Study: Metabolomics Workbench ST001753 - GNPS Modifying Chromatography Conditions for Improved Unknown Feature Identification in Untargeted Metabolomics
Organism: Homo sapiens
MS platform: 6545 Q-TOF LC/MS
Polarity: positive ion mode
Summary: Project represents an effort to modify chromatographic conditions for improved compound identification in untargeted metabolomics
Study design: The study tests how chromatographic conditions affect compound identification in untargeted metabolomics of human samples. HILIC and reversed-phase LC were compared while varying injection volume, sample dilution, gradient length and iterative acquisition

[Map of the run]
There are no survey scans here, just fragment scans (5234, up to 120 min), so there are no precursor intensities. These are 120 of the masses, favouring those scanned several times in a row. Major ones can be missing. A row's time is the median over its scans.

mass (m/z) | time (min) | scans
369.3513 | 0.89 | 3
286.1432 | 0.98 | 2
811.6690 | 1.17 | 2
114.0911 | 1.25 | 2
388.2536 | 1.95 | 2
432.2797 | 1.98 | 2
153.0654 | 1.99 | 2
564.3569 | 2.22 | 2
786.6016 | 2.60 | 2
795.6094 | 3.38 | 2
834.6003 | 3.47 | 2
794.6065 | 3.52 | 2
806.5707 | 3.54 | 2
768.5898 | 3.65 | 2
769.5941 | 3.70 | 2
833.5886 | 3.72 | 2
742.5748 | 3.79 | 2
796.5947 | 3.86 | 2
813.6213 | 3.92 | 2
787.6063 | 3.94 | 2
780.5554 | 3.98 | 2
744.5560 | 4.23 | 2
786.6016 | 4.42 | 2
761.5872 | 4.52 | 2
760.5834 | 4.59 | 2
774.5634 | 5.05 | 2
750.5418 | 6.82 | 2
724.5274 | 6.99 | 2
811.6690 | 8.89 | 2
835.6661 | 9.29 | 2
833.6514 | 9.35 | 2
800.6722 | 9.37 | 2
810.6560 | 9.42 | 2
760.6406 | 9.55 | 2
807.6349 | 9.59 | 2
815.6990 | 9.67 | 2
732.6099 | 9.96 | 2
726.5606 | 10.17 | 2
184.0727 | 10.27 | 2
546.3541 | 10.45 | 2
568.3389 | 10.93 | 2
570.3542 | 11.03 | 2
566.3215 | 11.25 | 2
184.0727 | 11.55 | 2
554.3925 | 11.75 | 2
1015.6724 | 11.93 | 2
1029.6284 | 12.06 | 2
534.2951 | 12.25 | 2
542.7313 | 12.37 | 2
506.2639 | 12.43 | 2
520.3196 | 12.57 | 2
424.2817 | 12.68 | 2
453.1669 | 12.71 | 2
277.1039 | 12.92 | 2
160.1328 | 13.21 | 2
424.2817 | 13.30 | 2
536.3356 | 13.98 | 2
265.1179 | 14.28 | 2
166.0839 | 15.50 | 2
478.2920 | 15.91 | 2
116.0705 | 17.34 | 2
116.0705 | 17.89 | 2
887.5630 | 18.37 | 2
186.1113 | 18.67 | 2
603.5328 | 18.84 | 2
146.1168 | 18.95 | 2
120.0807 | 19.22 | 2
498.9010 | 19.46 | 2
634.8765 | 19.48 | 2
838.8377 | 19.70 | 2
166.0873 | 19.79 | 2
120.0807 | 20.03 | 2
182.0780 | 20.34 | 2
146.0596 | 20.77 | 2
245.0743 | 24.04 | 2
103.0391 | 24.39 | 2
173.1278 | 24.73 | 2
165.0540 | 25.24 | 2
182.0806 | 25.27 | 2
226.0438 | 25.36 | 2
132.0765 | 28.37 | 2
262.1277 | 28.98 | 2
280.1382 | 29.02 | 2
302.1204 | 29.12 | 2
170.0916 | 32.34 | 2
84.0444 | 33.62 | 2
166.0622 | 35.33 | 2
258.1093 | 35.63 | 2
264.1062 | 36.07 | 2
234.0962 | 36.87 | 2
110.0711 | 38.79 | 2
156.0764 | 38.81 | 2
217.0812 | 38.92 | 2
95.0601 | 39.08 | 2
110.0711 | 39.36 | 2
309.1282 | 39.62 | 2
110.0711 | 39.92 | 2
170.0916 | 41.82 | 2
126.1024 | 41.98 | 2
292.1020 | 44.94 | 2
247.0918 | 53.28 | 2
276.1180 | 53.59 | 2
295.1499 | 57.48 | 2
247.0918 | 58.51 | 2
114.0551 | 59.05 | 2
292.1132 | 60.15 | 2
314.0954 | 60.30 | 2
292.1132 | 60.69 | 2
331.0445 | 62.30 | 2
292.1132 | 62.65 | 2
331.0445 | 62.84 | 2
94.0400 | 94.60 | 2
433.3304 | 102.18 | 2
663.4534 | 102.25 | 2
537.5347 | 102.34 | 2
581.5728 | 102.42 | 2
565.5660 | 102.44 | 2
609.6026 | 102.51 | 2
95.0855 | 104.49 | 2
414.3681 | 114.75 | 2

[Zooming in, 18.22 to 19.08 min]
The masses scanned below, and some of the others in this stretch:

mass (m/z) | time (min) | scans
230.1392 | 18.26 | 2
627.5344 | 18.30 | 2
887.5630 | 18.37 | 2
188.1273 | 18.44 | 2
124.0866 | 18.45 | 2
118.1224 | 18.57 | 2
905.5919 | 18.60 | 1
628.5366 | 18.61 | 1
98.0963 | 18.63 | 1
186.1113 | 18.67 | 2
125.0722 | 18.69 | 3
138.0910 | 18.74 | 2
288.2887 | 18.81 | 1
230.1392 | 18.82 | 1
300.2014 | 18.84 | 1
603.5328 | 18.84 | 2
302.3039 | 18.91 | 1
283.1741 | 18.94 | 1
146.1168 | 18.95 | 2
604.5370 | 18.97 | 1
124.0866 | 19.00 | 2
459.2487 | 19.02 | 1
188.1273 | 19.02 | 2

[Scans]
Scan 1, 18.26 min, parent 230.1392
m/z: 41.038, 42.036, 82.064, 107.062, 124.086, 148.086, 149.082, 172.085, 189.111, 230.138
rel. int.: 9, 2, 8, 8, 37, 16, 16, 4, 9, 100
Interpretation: The ion is C12H16N5+.
Annotated peaks: 41.038 = C3H5+ loss of C9H11N5; 124.086 = C6H10N3+ loss of C6H6N2; 148.086 = C8H10N3+ loss of C4H6N2; 149.082 = C7H9N4+ loss of C5H7N; 230.138 = precursor

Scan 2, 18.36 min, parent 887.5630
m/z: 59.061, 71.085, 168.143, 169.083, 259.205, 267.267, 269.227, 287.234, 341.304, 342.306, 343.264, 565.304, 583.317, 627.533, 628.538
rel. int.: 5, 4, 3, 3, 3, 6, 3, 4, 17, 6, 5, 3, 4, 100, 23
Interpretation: Likely formula C47H83O13P ([M+H]+, ion C47H84O13P+). Class: Glycerophospholipids.
Annotated peaks: 71.085 = C5H11+; 267.267 = C18H35O+; 341.304 = C21H41O3+; 343.264 = C23H35O2+; 627.533 = C41H71O4+

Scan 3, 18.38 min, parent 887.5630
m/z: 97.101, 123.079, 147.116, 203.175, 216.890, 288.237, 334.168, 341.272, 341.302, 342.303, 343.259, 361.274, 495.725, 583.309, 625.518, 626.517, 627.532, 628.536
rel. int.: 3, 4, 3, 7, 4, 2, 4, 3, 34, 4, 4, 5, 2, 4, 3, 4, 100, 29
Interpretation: Likely formula C47H83O13P ([M+H]+, ion C47H84O13P+).
Annotated peaks: 361.274 = C23H37O3+; 627.532 = C41H71O4+

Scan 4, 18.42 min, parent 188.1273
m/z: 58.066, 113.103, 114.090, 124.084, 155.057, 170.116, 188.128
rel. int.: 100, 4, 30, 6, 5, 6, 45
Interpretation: The ion is C9H18NO3+.
Annotated peaks: 58.066 = C3H8N+ loss of C6H10O3; 114.090 = C6H12NO+ loss of C3H6O2; 170.116 = C9H16NO2+ loss of H2O; 188.128 = precursor

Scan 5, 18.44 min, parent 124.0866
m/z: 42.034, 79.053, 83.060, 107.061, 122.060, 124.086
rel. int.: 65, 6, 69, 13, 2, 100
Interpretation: The ion is C6H10N3+.
Annotated peaks: 42.034 = C2H4N+ loss of C4H6N2; 83.060 = C4H7N2+ loss of C2H3N; 107.061 = C6H7N2+ loss of NH3; 124.086 = precursor

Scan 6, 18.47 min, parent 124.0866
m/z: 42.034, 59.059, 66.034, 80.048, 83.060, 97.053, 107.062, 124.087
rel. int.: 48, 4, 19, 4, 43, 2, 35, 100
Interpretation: The ion is C6H10N3+.
Annotated peaks: 42.034 = C2H4N+ loss of C4H6N2; 66.034 = C4H4N+ loss of C2H6N2; 83.060 = C4H7N2+ loss of C2H3N; 124.087 = precursor

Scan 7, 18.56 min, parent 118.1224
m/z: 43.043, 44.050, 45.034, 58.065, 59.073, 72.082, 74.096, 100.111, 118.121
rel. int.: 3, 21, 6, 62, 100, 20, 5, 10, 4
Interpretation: The ion is C6H16NO+.
Annotated peaks: 44.050 = C2H6N+ loss of C4H10O; 45.034 = C2H5O+ loss of C4H11N; 58.065 = C3H8N+ loss of C3H8O; 72.082 = C4H10N+ loss of C2H6O; 74.096 = C4H12N+ loss of C2H4O; 100.111 = C6H14N+ loss of H2O; 118.121 = precursor

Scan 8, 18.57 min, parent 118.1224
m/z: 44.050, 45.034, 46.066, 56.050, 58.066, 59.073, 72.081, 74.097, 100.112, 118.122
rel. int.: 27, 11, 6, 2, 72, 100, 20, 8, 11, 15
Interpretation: Likely N,N-Diethylethanolamine, CCN(CC)CCO (C6H15NO, [M+H]+).
Annotated peaks: 44.050 = C2H6N+ loss of C4H10O; 45.034 = C2H5O+ loss of C4H11N; 58.066 = C3H8N+ loss of C3H8O; 72.081 = C4H10N+ loss of C2H6O; 74.097 = C4H12N+ loss of C2H4O; 100.112 = C6H14N+ loss of H2O; 118.122 = precursor
Structure candidates for C6H15NO [M+H]+, most likely first: N,N-Diethylethanolamine, CCN(CC)CCO (0.80); not listed (0.20)

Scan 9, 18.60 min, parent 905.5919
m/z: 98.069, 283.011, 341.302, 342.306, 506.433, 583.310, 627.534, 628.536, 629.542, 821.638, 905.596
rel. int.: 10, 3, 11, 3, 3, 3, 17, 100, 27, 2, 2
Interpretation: Likely the lipid PI 38:4 (C47H83O13P, [M+NH4]+). The selected precursor is its M+1 isotope peak.

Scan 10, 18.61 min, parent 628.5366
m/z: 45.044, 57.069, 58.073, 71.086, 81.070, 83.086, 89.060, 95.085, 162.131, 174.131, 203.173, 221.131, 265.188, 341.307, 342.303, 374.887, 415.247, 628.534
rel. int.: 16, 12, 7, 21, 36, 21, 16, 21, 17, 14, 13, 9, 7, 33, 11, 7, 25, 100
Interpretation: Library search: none. No formula scored well. By mass alone: 95.085 C7H11+, 89.060 C4H9O2+, 83.086 C6H11+, 81.070 C6H9+, 71.086 C5H11+, 57.069 C4H9+. Possible markers: 89.060 (polyethylene glycol unit).

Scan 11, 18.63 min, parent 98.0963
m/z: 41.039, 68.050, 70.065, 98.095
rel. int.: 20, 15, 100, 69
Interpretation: Likely formula C6H11N ([M+H]+, ion C6H12N+).
Annotated peaks: 41.039 = C3H5+ loss of C3H7N; 68.050 = C4H6N+ loss of C2H6; 70.065 = C4H8N+ loss of C2H4; 98.095 = precursor
Structure candidates, most likely first: 1-ethyl-2-methylideneazetidine, C=C1CCN1CC as [M+H]+ (0.08); 1-propyl-2,3-dihydroazet-1-ium, CCC[N+]1=CCC1 as [M]+ (0.06); not listed (0.86)

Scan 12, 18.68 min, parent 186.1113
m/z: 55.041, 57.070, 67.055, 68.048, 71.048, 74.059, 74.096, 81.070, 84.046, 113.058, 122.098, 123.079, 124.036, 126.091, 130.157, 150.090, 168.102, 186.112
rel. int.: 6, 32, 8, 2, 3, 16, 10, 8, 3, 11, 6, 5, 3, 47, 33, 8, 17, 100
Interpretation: Likely formula C9H15NO3 ([M+H]+, ion C9H16NO3+).
Annotated peaks: 57.070 = C4H9+ loss of C5H7NO3; 71.048 = C4H7O+ loss of C5H9NO2; 74.059 = C3H8NO+ loss of C6H8O2; 74.096 = C4H12N+ loss of C5H4O3; 81.070 = C6H9+ loss of C3H7NO3; 123.079 = C8H11O+ loss of CH5NO2; 126.091 = C7H12NO+ loss of C2H4O2; 168.102 = C9H14NO2+ loss of H2O; 186.112 = precursor
Structure candidates for C9H15NO3 [M+H]+, most likely first: Ecgonine, CN1C2CCC1C(C(=O)O)C(O)C2 (0.11); not listed (0.89)

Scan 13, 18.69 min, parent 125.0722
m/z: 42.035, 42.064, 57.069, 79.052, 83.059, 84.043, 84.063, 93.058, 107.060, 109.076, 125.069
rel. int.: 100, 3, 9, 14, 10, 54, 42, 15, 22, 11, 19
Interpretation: The ion is C6H9N2O+.

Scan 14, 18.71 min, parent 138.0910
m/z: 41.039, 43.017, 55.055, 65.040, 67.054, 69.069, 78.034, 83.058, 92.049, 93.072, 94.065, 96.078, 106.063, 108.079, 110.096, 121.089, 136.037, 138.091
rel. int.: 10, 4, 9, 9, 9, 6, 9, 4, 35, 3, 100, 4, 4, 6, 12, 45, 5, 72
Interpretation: The ion is C8H12NO+.
Annotated peaks: 41.039 = C3H5+ loss of C5H7NO; 55.055 = C4H7+ loss of C4H5NO; 67.054 = C5H7+ loss of C3H5NO; 69.069 = C5H9+ loss of C3H3NO; 78.034 = C5H4N+ loss of C3H8O; 92.049 = C6H6N+ loss of C2H6O; 94.065 = C6H8N+ loss of C2H4O; 110.096 = C7H12N+ loss of CO; 121.089 = C8H11N+•; 138.091 = precursor
Structure candidates for C8H12NO [M]+, most likely first: 1-hydroxy-2,3,6-trimethylpyridin-1-ium, Cc1ccc(C)[n+](O)c1C (0.09); 1-hydroxy-3,4,5-trimethylpyridin-1-ium, Cc1c[n+](O)cc(C)c1C (0.07); 1-hydroxy-2,3,4-trimethylpyridin-1-ium, Cc1cc[n+](O)c(C)c1C (0.05); 1-hydroxy-2,4,6-trimethylpyridin-1-ium, Cc1cc(C)[n+](O)c(C)c1 (0.05); not listed (0.74)

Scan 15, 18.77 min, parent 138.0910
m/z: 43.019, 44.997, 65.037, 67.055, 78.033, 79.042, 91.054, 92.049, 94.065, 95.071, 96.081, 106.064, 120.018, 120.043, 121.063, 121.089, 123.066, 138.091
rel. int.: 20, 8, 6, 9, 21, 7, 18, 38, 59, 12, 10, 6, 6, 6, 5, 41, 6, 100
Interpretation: The ion is C8H12NO+.
Annotated peaks: 65.037 = C5H5+ loss of C3H7NO; 67.055 = C5H7+ loss of C3H5NO; 78.033 = C5H4N+ loss of C3H8O; 79.042 = C5H5N+•; 91.054 = C7H7+ loss of CH5NO; 92.049 = C6H6N+ loss of C2H6O; 94.065 = C6H8N+ loss of C2H4O; 96.081 = C6H10N+ loss of C2H2O; 106.064 = C7H8N+ loss of CH4O; 121.089 = C8H11N+•; 138.091 = precursor
Structure candidates for C8H12NO [M]+, most likely first: 1-hydroxy-2,3,6-trimethylpyridin-1-ium, Cc1ccc(C)[n+](O)c1C (0.09); 1-hydroxy-3,4,5-trimethylpyridin-1-ium, Cc1c[n+](O)cc(C)c1C (0.07); 1-hydroxy-2,3,4-trimethylpyridin-1-ium, Cc1cc[n+](O)c(C)c1C (0.05); 1-hydroxy-2,4,6-trimethylpyridin-1-ium, Cc1cc(C)[n+](O)c(C)c1 (0.05); not listed (0.74)

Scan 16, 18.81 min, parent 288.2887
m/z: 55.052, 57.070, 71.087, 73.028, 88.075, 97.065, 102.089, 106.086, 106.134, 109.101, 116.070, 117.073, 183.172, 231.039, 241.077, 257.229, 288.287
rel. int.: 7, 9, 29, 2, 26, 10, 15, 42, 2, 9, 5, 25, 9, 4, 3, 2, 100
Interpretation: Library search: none. No formula scored well. By mass alone: 106.086 C4H12NO2+, 88.075 C4H10NO+, 57.070 C4H9+.

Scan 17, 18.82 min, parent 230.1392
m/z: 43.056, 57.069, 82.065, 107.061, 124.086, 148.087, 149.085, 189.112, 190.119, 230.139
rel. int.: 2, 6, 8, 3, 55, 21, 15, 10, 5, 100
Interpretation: The ion is C12H16N5+.
Annotated peaks: 57.069 = C4H9+ loss of C8H7N5; 82.065 = C5H8N+ loss of C7H8N4; 107.061 = C6H7N2+ loss of C6H9N3; 124.086 = C6H10N3+ loss of C6H6N2; 148.087 = C8H10N3+ loss of C4H6N2; 189.112 = C10H13N4+ loss of C2H3N; 230.139 = precursor

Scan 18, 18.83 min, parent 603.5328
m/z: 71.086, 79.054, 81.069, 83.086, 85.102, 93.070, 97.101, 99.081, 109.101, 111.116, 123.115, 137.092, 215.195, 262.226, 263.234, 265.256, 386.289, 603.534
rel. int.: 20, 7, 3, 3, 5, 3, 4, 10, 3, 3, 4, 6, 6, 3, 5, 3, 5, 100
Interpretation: Ion formula probably C39H71O4+.

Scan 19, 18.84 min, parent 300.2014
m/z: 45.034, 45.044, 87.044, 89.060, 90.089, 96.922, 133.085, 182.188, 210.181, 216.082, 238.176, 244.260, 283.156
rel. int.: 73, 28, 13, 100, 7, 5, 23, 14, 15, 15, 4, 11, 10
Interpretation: Likely Hexaethylene glycol, OCCOCCOCCOCCOCCOCCO (C12H26O7, [M+NH4]+).
Annotated peaks: 45.034 = C2H5O+; 87.044 = C4H7O2+; 89.060 = C4H9O2+
Structure candidates for C12H26O7 [M+NH4]+, most likely first: Hexaethylene glycol, OCCOCCOCCOCCOCCOCCO (0.86); not listed (0.14)

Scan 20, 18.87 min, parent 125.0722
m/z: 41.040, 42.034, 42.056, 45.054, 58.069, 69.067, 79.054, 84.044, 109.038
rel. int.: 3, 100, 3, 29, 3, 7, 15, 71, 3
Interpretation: The ion is C6H9N2O+.
Annotated peaks: 42.034 = C2H4N+ loss of C4H5NO; 84.044 = C4H6NO+ loss of C2H3N

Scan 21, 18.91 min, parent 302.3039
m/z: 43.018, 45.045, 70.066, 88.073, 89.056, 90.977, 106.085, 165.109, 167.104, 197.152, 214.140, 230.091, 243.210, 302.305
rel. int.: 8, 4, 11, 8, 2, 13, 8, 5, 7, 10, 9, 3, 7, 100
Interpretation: Ion formula probably C18H40NO2+. This scan alone may not settle the call.

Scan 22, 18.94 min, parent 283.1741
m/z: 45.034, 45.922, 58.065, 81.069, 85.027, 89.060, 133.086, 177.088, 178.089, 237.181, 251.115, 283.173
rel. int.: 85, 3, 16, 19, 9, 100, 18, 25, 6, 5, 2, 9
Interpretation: Tentatively Hexaethylene glycol, OCCOCCOCCOCCOCCOCCO (C12H26O7, [M+H]+). Class: Organooxygen compounds.
Annotated peaks: 45.034 = C2H5O+; 81.069 = C6H9+; 85.027 = C4H5O2+; 89.060 = C4H9O2+ loss of C8H18O5; 133.086 = C6H13O3+ loss of C6H14O4; 283.173 = precursor
Structure candidates for C12H26O7 [M+H]+, most likely first: Hexaethylene glycol, OCCOCCOCCOCCOCCOCCO (0.68); not listed (0.32)

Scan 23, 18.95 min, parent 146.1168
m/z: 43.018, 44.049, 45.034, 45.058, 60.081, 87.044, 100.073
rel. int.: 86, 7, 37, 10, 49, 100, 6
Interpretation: Likely formula C7H16NO2 ([M]+, ion C7H16NO2+).
Annotated peaks: 43.018 = C2H3O+ loss of C5H13NO; 44.049 = C2H6N+ loss of C5H10O2; 45.034 = C2H5O+ loss of C5H11NO; 60.081 = C3H10N+ loss of C4H6O2; 87.044 = C4H7O2+ loss of C3H9N
Structure candidates for C7H16NO2 [M]+, most likely first: Deoxycarnitine, C[N+](C)(C)CCCC(=O)O (0.31); Acetylcholine, CC(=O)OCC[N+](C)(C)C (0.10); not listed (0.59)

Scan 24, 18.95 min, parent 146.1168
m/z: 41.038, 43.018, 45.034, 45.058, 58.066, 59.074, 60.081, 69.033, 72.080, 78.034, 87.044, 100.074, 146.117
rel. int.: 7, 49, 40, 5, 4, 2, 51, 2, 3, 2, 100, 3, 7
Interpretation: Likely formula C7H16NO2 ([M]+, ion C7H16NO2+).
Annotated peaks: 41.038 = C3H5+ loss of C4H11NO2; 43.018 = C2H3O+ loss of C5H13NO; 45.034 = C2H5O+ loss of C5H11NO; 60.081 = C3H10N+ loss of C4H6O2; 87.044 = C4H7O2+ loss of C3H9N; 146.117 = precursor
Structure candidates for C7H16NO2 [M]+, most likely first: Deoxycarnitine, C[N+](C)(C)CCCC(=O)O (0.31); Acetylcholine, CC(=O)OCC[N+](C)(C)C (0.10); not listed (0.59)

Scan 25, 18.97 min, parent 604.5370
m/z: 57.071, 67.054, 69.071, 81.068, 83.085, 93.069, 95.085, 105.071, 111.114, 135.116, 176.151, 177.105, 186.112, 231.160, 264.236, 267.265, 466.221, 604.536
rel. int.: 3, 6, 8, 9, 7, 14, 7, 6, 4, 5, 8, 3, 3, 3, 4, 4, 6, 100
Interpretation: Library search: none. No formula scored well. By mass alone: 135.116 C10H15+, 105.071 C8H9+, 95.085 C7H11+, 93.069 C7H9+, 83.085 C6H11+, 67.054 C5H7+.

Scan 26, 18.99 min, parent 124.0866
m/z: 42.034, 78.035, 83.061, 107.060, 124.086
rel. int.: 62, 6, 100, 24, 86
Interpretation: The ion is C6H10N3+.
Annotated peaks: 42.034 = C2H4N+ loss of C4H6N2; 83.061 = C4H7N2+ loss of C2H3N; 107.060 = C6H7N2+ loss of NH3; 124.086 = precursor

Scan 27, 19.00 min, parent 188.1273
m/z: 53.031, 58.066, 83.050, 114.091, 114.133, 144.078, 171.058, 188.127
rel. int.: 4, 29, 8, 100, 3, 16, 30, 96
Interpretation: Likely formula C9H17NO3 ([M+H]+, ion C9H18NO3+).
Annotated peaks: 58.066 = C3H8N+ loss of C6H10O3; 83.050 = C5H7O+ loss of C4H11NO2; 114.091 = C6H12NO+ loss of C3H6O2; 188.127 = precursor
Structure candidates for C9H18NO3 [M]+, most likely first: (4,4-dimethylmorpholin-4-ium-2-yl) propanoate, CCC(=O)OC1C[N+](C)(C)CCO1 (0.14); not listed (0.86)

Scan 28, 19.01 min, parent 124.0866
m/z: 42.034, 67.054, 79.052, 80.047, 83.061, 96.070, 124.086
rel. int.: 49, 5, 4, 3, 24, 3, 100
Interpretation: The ion is C6H10N3+.
Annotated peaks: 42.034 = C2H4N+ loss of C4H6N2; 67.054 = C5H7+ loss of CH3N3; 83.061 = C4H7N2+ loss of C2H3N; 124.086 = precursor

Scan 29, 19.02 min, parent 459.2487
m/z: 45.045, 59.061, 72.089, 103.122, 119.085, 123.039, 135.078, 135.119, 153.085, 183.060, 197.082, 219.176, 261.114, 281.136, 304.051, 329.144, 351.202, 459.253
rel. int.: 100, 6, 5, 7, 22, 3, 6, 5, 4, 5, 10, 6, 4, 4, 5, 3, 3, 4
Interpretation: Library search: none. No formula scored well. By mass alone: 119.085 C9H11+, 103.122 C5H15N2+, 59.061 C2H7N2+.

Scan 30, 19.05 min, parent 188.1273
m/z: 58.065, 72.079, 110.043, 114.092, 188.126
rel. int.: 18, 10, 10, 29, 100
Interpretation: The ion is C9H18NO3+.
Annotated peaks: 58.065 = C3H8N+ loss of C6H10O3; 114.092 = C6H12NO+ loss of C3H6O2; 188.126 = precursor
Structure candidates, most likely first: (4,4-dimethylmorpholin-4-ium-2-yl) propanoate, CCC(=O)OC1C[N+](C)(C)CCO1 as [M]+ (0.28); ethyl 2-[ethyl(2-oxopropyl)amino]acetate, CCOC(=O)CN(CC)CC(C)=O as [M+H]+ (0.07); methyl (3S)-3-acetamido-4-methylpentanoate, COC(=O)CC(NC(C)=O)C(C)C as [M+H]+ (0.04); not listed (0.61)

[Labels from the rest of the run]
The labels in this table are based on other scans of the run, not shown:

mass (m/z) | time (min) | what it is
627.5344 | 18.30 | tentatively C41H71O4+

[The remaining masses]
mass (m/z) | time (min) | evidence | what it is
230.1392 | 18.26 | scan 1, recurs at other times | C12H16N5+ (perhaps background, or a peak's tail)
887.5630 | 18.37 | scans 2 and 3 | probably C47H83O13P [M+H]+
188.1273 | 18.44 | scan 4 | C9H18NO3+
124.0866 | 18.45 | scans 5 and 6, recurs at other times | C6H10N3+ (perhaps background, or a peak's tail)
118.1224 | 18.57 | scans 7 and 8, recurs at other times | likely N,N-Diethylethanolamine, C6H15NO [M+H]+, usually a lab contaminant (perhaps background, or a peak's tail)
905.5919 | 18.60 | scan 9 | perhaps an isotope peak of C47H87NO13P+
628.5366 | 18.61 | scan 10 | unknown
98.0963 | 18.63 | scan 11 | probably C6H11N [M+H]+
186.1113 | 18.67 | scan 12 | probably C9H15NO3 [M+H]+
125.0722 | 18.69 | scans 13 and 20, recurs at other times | probably C6H9N2O+ (perhaps background, or a peak's tail)
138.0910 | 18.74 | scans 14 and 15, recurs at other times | C8H12NO+ (perhaps background, or a peak's tail)
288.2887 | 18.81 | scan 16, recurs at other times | unknown (perhaps background, or a peak's tail)
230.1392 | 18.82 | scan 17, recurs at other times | C12H16N5+ (perhaps background, or a peak's tail)
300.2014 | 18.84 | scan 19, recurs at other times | likely Hexaethylene glycol, C12H26O7 [M+NH4]+, usually a lab contaminant (perhaps background, or a peak's tail)
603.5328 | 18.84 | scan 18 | tentatively C39H71O4+
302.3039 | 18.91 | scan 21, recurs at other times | tentatively C18H40NO2+ (perhaps background, or a peak's tail)
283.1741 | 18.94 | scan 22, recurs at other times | tentatively Hexaethylene glycol, C12H26O7 [M+H]+, usually a lab contaminant (perhaps background, or a peak's tail)
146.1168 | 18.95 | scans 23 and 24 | probably C7H16NO2 [M]+
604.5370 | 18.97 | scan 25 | unknown
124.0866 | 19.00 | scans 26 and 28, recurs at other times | C6H10N3+ (perhaps background, or a peak's tail)
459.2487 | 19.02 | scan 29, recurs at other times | unknown (perhaps background, or a peak's tail)
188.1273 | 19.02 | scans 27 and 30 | probably C9H17NO3 [M+H]+